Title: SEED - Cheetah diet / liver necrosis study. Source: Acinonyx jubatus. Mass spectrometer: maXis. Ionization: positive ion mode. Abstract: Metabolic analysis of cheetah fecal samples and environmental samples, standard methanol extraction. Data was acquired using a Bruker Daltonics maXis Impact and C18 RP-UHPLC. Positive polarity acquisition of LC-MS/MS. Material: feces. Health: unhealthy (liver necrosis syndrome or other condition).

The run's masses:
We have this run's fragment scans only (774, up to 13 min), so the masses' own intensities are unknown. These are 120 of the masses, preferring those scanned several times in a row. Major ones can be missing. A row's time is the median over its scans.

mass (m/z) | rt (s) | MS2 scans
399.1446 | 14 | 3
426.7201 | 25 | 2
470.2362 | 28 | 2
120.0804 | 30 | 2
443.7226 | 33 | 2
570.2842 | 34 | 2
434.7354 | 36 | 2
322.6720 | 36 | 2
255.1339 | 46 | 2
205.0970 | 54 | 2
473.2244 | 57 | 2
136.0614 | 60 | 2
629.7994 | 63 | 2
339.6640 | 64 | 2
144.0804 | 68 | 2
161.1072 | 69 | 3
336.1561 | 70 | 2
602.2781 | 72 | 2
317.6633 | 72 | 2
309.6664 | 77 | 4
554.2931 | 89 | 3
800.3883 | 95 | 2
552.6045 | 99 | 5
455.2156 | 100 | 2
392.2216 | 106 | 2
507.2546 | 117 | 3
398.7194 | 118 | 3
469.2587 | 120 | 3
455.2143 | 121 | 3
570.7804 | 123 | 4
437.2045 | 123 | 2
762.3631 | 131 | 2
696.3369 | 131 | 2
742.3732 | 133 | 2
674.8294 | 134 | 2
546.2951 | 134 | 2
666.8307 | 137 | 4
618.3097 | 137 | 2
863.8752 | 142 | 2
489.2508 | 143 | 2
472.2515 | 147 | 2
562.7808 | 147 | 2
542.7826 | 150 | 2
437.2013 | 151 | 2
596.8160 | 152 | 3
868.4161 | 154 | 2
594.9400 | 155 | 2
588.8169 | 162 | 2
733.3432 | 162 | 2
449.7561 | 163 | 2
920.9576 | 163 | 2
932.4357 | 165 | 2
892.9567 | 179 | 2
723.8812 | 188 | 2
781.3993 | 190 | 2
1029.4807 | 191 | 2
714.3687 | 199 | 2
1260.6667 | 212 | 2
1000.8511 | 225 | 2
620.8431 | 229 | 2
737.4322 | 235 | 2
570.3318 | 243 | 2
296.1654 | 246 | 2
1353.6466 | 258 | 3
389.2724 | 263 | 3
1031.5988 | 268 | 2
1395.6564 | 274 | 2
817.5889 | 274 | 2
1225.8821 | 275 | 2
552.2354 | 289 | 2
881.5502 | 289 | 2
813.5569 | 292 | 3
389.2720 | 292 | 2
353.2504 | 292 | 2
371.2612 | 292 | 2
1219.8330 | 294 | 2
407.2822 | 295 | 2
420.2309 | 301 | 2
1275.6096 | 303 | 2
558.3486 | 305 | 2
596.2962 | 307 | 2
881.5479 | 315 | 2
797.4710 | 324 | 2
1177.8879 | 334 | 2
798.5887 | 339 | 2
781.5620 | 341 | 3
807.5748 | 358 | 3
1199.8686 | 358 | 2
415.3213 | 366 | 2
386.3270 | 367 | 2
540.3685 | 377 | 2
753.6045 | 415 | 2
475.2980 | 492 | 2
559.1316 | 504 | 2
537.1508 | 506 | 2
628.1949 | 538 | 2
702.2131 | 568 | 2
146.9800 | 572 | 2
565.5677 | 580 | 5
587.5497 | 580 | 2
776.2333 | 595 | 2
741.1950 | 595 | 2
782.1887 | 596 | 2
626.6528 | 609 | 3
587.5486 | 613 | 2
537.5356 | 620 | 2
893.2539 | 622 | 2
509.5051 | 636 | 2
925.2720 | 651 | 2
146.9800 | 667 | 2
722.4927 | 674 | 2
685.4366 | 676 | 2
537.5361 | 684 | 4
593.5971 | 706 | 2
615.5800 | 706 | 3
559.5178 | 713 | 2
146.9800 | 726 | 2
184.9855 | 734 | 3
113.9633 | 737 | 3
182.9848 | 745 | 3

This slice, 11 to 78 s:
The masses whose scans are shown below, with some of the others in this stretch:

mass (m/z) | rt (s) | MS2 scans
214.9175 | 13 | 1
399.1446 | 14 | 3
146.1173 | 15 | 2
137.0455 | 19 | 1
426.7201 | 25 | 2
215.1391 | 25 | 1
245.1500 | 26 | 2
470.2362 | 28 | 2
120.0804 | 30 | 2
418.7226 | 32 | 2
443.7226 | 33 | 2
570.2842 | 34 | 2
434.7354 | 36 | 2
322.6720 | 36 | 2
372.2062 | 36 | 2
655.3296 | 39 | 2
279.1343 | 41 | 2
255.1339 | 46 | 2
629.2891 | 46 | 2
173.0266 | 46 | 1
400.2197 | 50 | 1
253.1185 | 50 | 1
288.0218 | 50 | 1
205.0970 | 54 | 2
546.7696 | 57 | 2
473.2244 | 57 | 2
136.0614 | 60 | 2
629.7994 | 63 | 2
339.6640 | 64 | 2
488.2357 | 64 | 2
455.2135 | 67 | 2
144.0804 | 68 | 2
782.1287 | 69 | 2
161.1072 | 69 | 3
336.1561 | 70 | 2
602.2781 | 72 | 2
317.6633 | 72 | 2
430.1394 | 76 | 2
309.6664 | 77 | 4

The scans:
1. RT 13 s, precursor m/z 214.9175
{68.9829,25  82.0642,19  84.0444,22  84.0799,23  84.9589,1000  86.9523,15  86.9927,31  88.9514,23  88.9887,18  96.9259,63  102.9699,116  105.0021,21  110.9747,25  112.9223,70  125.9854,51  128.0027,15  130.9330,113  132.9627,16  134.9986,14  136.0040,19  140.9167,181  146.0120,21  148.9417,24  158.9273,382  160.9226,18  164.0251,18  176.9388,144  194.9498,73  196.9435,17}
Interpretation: Reads as inorganic or metal-containing ion. Estimated probability 0.80.

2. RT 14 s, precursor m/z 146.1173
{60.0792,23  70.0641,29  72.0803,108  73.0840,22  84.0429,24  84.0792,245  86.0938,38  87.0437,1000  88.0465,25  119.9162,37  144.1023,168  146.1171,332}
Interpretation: [M]+ of C7H16NO2; best candidate, uncertain: Acetylcholine, CC(=O)OCC[N+](C)(C)C. Estimated probability 0.57.
Structure candidates for C7H16NO2 [M]+, most likely first:
- Acetylcholine, CC(=O)OCC[N+](C)(C)C (0.57)
- Deoxycarnitine, C[N+](C)(C)CCCC(=O)O (0.09)
- other (0.34)
Assigned peaks:
- 72.0803 C4H10N+ loss of C3H6O2
- 84.0792 C5H10N+ loss of C2H6O2
- 87.0437 C4H7O2+ loss of C3H9N
- 146.1171 C7H16NO2+ (precursor)

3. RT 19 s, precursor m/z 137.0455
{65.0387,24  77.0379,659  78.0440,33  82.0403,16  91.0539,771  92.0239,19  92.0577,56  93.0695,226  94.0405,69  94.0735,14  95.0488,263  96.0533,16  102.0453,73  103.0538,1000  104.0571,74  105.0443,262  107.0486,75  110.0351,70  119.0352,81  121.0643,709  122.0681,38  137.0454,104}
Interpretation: The ion is C5H5N4O+. Much of the strong signal is not assigned to this ion.

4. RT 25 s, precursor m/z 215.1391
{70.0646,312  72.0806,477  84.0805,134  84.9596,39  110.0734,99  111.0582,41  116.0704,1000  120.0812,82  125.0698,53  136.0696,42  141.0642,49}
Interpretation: Likely Valylproline, CC(C)C(N)C(=O)N1CCCC1C(=O)O or a close isomer (C10H18N2O3, [M+H]+). Estimated probability 0.74.
Assigned peaks:
- 70.0646 C4H8N+
- 72.0806 C4H10N+
- 84.0805 C5H10N+
- 116.0704 C5H10NO2+ loss of C5H9NO
- 120.0812 C8H10N+
- 125.0698 C6H9N2O+ loss of C4H10O2
- 141.0642 C6H9N2O2+ loss of C4H10O

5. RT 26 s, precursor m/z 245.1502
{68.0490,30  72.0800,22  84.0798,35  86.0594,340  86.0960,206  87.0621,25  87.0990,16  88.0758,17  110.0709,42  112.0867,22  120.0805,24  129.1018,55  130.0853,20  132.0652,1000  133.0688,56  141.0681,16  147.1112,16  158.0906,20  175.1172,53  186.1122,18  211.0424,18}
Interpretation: Tentatively CC(C)CC(N)C(=O)N1CC(O)CC1C(=O)O or a related isomer (C11H20N2O4, [M+H]+). Estimated probability 0.68. Class: Carboxylic acids and derivatives.
Assigned peaks:
- 86.0594 C4H8NO+
- 86.0960 C5H12N+
- 129.1018 C6H13N2O+
- 132.0652 C5H10NO3+

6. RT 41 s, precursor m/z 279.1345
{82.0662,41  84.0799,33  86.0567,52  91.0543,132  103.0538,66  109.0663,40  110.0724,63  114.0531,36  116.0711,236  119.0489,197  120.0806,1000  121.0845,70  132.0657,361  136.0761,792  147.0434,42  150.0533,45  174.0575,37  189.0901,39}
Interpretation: Tentatively tyrosyl-proline, NC(Cc1ccc(O)cc1)C(=O)N1CCCC1C(=O)O or a related isomer (C14H18N2O4, [M+H]+). Estimated probability 0.66.
Assigned peaks:
- 82.0662 C5H8N+
- 91.0543 C7H7+
- 103.0538 C8H7+
- 116.0711 C5H10NO2+
- 119.0489 C8H7O+
- 120.0806 C8H10N+
- 132.0657 C5H10NO3+
- 136.0761 C8H10NO+
- 147.0434 C9H7O2+
- 150.0533 C8H8NO2+

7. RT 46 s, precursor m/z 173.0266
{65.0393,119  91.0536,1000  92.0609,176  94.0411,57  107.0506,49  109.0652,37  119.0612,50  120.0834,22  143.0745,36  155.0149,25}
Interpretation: [M+H]+ of C7H8O3S; best candidate, uncertain: p-Toluenesulfonic acid, Cc1ccc(S(=O)(=O)O)cc1. Estimated probability 0.59.
Structure candidates for C7H8O3S [M+H]+, most likely first:
- p-Toluenesulfonic acid, Cc1ccc(S(=O)(=O)O)cc1 (0.59)
- 2-Methylbenzenesulfonic acid, Cc1ccccc1S(=O)(=O)O (0.18)
- cyclohepta-1,3,6-triene-1-sulfonic acid, O=S(=O)(O)C1=CC=CCC=C1 (0.04)
- other (0.19)
Assigned peaks:
- 65.0393 C5H5+
- 91.0536 C7H7+ loss of H2O3S
- 107.0506 C7H7O+ loss of H2O2S

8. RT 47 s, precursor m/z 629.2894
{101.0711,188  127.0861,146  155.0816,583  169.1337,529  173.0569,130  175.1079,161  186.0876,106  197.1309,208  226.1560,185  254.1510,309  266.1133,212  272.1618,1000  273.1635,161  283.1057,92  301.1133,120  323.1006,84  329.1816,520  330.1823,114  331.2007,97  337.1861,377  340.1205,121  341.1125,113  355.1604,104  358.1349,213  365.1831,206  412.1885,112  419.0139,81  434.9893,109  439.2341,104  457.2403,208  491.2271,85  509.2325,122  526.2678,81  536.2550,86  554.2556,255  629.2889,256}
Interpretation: C25H41N8O11+; most likely C25H40N8O11 as [M+H]+. No structure assigned. Estimated probability 0.79.
Structure candidates for C25H40N8O11 [M+H]+, most likely first:
- CC(C)C(NC(=O)C1CCCN1C(=O)CNC(=O)C(CCC(N)=O)NC(=O)C(CC(=O)O)NC(=O)CN)C(=O)NCC(=O)O (in silico) (0.17)
- other (0.83)
Assigned peaks:
- 101.0711 C4H9N2O+
- 127.0861 C6H11N2O+
- 169.1337 C9H17N2O+
- 175.1079 C7H15N2O3+
- 186.0876 C7H12N3O3+
- 226.1560 C11H20N3O2+
- 254.1510 C12H20N3O3+
- 536.2550 C21H38N5O11+ loss of C4H3N3
- 554.2556 C23H36N7O9+ loss of C2H5NO2
- 629.2889 C25H41N8O11+ (precursor)

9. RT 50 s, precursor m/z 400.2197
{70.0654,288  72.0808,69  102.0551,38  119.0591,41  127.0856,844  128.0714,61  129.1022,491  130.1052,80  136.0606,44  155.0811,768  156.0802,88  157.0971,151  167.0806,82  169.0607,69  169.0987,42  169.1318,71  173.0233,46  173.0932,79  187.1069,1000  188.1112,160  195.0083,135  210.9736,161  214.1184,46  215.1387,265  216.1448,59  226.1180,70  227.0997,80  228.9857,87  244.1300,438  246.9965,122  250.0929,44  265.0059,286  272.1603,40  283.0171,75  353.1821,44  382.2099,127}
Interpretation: C17H30N5O6+; most likely C17H29N5O6 as [M+H]+. No structure assigned. Estimated probability 0.85.
Assigned peaks:
- 70.0654 C4H8N+
- 72.0808 C4H10N+
- 119.0591 C7H7N2+
- 127.0856 C6H11N2O+
- 128.0714 C6H10NO2+
- 129.1022 C6H13N2O+
- 156.0802 C11H10N+
- 157.0971 C7H13N2O2+
- 167.0806 C8H11N2O2+
- 169.0607 C7H9N2O3+
- 169.0987 C8H13N2O2+
- 173.0932 C7H13N2O3+
- 187.1069 C8H15N2O3+
- 214.1184 C9H16N3O3+
- 215.1387 C10H19N2O3+
- 226.1180 C10H16N3O3+
- 227.0997 C5H15N4O6+
- 244.1300 C10H18N3O4+
- 272.1603 C12H22N3O4+
- 353.1821 C16H25N4O5+ loss of CH5NO
- 382.2099 C17H28N5O5+ loss of H2O

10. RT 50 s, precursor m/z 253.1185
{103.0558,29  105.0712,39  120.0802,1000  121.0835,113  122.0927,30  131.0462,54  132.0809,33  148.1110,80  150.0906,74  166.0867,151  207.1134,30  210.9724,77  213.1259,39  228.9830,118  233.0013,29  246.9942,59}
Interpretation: Tentatively Ser-phe, NC(CO)C(=O)NC(Cc1ccccc1)C(=O)O or a related isomer (C12H16N2O4, [M+H]+). Estimated probability 0.65.
Assigned peaks:
- 120.0802 C8H10N+
- 131.0462 C4H7N2O3+
- 148.1110 C10H14N+
- 150.0906 C9H12NO+
- 166.0867 C9H12NO2+ loss of C3H5NO2

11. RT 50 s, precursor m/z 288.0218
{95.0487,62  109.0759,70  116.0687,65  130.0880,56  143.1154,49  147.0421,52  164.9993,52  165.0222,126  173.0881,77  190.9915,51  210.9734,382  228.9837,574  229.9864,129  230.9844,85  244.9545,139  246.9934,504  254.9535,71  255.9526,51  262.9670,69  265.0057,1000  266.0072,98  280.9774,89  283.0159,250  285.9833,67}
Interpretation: Reads as metal adduct ion. Estimated probability 0.62.

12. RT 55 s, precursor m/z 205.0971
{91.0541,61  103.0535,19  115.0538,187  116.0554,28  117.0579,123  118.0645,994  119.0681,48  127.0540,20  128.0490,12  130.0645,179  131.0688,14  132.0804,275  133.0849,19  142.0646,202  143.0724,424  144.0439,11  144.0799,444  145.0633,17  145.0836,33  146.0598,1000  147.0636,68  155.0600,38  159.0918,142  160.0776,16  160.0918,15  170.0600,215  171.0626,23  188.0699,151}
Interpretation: Likely Tryptophan, NC(Cc1c[nH]c2ccccc12)C(=O)O (C11H12N2O2, [M+H]+). Estimated probability 0.72.
Structure candidates for C11H12N2O2 [M+H]+, most likely first:
- Tryptophan, NC(Cc1c[nH]c2ccccc12)C(=O)O (0.72)
- other (0.28)
Assigned peaks:
- 91.0541 C7H7+
- 115.0538 C9H7+ loss of C2H6N2O2
- 118.0645 C8H8N+ (*c1c[nH]c2ccccc12)
- 130.0645 C9H8N+ indolylmethyl (quinolinium)
- 132.0804 C9H10N+ (*Cc1c[nH]c2ccccc12)
- 142.0646 C10H8N+ loss of CH5NO2
- 144.0799 C10H10N+ loss of CH3NO2
- 146.0598 C9H8NO+ loss of C2H5NO
- 159.0918 C10H11N2+ tryptophan immonium
- 170.0600 C11H8NO+ loss of H2O + NH3
- 188.0699 C11H10NO2+ loss of NH3

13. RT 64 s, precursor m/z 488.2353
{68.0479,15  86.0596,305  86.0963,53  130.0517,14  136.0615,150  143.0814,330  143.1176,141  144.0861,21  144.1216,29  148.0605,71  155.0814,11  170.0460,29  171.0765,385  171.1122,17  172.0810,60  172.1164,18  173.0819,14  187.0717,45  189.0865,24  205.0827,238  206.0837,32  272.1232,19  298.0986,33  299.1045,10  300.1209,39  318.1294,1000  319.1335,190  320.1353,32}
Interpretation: Tentatively CC(C)CC(NC(=O)CN)C(=O)N1CC(O)CC1C(=O)NCC(=O)NC(CCC(=O)O)C(=O)O or a related isomer (C20H33N5O9, [M+H]+). Estimated probability 0.52.
Structure candidates for C20H33N5O9 [M+H]+, most likely first:
- CC(C)CC(NC(=O)CN)C(=O)N1CC(O)CC1C(=O)NCC(=O)NC(CCC(=O)O)C(=O)O (0.31)
- CCC(C)C(NC(=O)CN)C(=O)N1CC(O)CC1C(=O)NCC(=O)NC(CCC(=O)O)C(=O)O (in silico) (0.04)
- other (0.65)
Assigned peaks:
- 86.0596 C4H8NO+
- 86.0963 C5H12N+
- 143.0814 C6H11N2O2+
- 143.1176 C7H15N2O+
- 171.0765 C7H11N2O3+
- 187.0717 C7H11N2O4+
- 205.0827 C7H13N2O5+

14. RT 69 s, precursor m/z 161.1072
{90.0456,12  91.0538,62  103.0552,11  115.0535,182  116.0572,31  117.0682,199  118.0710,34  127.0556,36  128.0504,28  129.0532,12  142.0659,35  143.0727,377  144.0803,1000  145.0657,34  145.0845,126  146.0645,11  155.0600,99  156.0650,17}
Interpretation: Likely Tryptamine, NCCc1c[nH]c2ccccc12 (C10H12N2, [M+H]+). Estimated probability 0.83. Class: Indoles and derivatives.
Structure candidates for C10H12N2 [M+H]+, most likely first:
- Tryptamine, NCCc1c[nH]c2ccccc12 (0.83)
- other (0.17)
Assigned peaks:
- 91.0538 C7H7+ loss of C3H6N2
- 115.0535 C9H7+ loss of CH6N2
- 117.0682 C9H9+ loss of CH4N2
- 144.0803 C10H10N+ loss of NH3

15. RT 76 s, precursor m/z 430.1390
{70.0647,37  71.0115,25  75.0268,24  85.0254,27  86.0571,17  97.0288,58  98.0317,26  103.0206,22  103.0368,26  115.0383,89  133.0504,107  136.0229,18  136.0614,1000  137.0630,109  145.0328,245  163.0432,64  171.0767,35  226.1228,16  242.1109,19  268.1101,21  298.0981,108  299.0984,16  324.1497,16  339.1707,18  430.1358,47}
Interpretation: C16H24N5O7S+; most likely C16H23N5O7S as [M+H]+. No structure assigned. Estimated probability 0.86.
Structure candidates for C16H23N5O7S [M+H]+, most likely first:
- CSCC1OC(n2cnc3c(NC4OC(CO)C(O)C4O)ncnc32)C(O)C1O (in silico) (0.20)
- other (0.80)
Assigned peaks:
- 97.0288 C5H5O2+
- 115.0383 C5H7O3+
- 145.0328 C6H9O2S+
- 163.0432 C6H11O3S+
- 298.0981 C11H16N5O3S+
- 430.1358 C16H24N5O7S+ (precursor)

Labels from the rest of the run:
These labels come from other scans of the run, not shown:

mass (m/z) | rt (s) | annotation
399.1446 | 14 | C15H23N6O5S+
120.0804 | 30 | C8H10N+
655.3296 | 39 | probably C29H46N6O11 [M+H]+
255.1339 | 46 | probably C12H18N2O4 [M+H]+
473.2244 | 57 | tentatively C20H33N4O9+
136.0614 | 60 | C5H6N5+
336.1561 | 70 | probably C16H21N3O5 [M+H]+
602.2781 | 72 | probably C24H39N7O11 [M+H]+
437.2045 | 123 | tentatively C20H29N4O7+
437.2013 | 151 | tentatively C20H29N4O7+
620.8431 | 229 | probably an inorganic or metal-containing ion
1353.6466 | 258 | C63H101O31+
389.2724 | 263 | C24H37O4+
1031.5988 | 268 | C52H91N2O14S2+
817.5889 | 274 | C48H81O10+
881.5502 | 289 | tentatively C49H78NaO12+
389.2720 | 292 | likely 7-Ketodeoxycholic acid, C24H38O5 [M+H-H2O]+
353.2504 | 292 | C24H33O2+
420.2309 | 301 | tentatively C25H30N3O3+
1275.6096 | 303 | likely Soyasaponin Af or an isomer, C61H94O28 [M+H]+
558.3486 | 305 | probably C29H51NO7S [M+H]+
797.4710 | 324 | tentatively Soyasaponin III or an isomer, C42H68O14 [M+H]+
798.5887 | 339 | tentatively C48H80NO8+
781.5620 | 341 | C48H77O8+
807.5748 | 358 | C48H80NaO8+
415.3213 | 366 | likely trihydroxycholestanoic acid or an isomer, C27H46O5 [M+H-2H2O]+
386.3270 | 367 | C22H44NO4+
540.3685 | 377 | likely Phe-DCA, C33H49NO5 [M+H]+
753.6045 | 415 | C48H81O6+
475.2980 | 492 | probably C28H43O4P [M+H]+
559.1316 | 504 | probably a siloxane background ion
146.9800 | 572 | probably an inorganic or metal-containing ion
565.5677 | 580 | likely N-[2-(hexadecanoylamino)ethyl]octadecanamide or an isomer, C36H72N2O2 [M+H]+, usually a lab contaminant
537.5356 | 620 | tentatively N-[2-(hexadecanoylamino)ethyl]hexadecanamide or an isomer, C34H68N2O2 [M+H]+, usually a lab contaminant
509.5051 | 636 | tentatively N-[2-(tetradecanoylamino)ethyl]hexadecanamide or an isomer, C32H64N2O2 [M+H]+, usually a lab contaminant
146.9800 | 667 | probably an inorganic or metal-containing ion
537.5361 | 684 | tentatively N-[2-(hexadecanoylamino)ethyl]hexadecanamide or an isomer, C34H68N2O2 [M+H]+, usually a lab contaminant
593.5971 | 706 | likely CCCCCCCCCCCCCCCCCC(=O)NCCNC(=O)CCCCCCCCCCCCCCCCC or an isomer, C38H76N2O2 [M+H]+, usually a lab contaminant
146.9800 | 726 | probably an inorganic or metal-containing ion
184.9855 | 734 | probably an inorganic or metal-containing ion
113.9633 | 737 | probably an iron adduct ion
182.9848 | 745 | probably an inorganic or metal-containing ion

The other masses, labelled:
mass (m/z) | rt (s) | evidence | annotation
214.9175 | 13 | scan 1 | probably an inorganic or metal-containing ion
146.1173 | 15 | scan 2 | tentatively Acetylcholine, C7H16NO2 [M]+
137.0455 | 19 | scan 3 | probably C5H5N4O+ (the spectrum may be mixed)
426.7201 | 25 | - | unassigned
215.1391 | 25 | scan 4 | likely Valylproline or an isomer, C10H18N2O3 [M+H]+
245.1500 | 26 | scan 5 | tentatively CC(C)CC(N)C(=O)N1CC(O)CC1C(=O)O or an isomer, C11H20N2O4 [M+H]+
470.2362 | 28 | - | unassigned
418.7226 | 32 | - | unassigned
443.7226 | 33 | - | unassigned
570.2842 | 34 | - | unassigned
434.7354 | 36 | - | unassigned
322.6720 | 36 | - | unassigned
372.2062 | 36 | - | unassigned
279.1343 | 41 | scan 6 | tentatively tyrosyl-proline or an isomer, C14H18N2O4 [M+H]+
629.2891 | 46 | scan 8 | probably C25H40N8O11 [M+H]+
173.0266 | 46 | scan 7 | tentatively p-Toluenesulfonic acid, C7H8O3S [M+H]+, usually a lab contaminant
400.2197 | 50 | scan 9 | probably C17H29N5O6 [M+H]+
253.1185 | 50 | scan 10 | tentatively Ser-phe or an isomer, C12H16N2O4 [M+H]+
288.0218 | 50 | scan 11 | probably a metal adduct ion
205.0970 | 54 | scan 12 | likely Tryptophan, C11H12N2O2 [M+H]+
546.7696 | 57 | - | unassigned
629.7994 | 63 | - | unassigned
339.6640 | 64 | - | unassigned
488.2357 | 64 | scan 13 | tentatively CC(C)CC(NC(=O)CN)C(=O)N1CC(O)CC1C(=O)NCC(=O)NC(CCC(=O)O)C(=O)O or an isomer, C20H33N5O9 [M+H]+
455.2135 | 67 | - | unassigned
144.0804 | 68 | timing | probably [M+H-NH3]+ of the molecule that gives 161.1072 (likely Tryptamine)
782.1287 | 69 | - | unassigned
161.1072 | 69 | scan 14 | likely Tryptamine, C10H12N2 [M+H]+
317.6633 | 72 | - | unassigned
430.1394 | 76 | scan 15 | probably C16H23N5O7S [M+H]+
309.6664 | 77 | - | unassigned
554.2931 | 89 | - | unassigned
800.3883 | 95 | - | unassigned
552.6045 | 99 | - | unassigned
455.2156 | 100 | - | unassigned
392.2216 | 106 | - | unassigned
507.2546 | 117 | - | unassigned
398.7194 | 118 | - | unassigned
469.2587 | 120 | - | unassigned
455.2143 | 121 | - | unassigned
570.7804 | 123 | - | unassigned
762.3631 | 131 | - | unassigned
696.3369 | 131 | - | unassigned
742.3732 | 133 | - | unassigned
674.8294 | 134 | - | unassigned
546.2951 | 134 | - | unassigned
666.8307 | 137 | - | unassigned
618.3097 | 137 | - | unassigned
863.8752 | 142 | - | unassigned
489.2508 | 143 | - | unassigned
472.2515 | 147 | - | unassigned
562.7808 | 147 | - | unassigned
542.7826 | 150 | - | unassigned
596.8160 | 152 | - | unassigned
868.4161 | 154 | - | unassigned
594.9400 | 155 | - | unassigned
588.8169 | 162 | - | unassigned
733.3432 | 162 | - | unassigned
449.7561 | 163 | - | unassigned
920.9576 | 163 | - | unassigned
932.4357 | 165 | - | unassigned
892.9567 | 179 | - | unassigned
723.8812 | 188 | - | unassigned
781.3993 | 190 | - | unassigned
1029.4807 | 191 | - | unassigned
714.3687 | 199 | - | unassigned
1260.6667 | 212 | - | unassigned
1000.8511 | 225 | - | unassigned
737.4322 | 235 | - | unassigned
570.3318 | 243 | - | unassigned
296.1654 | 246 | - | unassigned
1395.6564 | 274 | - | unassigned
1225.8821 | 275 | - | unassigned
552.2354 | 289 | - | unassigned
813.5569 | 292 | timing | probably [2M+H]+ of the molecule that gives 389.2720 (likely 7-Ketodeoxycholic acid)
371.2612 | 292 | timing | probably [M+H-2H2O]+ of the molecule that gives 389.2720 (likely 7-Ketodeoxycholic acid)
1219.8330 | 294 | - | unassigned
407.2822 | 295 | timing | probably [M+H]+ of the molecule that gives 389.2720 (likely 7-Ketodeoxycholic acid)
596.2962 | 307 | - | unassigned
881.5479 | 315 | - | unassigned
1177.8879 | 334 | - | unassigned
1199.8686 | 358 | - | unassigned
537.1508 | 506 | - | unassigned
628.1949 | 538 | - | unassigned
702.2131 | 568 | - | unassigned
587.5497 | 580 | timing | probably [M+Na]+ of the molecule that gives 565.5677 (likely N-[2-(hexadecanoylamino)ethyl]octadecanamide or an isomer), usually a lab contaminant
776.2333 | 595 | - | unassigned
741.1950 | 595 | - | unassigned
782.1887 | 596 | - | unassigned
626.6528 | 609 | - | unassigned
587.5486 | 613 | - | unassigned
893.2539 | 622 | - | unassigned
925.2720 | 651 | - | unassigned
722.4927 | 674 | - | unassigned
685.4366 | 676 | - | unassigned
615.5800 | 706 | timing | probably [M+Na]+ of the molecule that gives 593.5971 (C38H76N2O2), usually a lab contaminant
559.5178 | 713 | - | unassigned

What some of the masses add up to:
- At 69 s, 2 masses probably come from one molecule, likely Tryptamine (C10H12N2): 161.1072 [M+H]+ and 144.0804 [M+H-NH3]+.
- At 292 s, 4 masses probably come from one molecule, likely 7-Ketodeoxycholic acid (C24H38O5): 389.2720 [M+H-H2O]+, 407.2822 [M+H]+, 371.2612 [M+H-2H2O]+ and 813.5569 [2M+H]+.
- At 580 s, 2 masses probably come from one molecule, likely N-[2-(hexadecanoylamino)ethyl]octadecanamide or an isomer (C36H72N2O2), usually a lab contaminant: 565.5677 [M+H]+ and 587.5497 [M+Na]+.
- At 706 s, 2 masses probably come from one molecule, likely CCCCCCCCCCCCCCCCCC(=O)NCCNC(=O)CCCCCCCCCCCCCCCCC or an isomer (C38H76N2O2), usually a lab contaminant: 593.5971 [M+H]+ and 615.5800 [M+Na]+.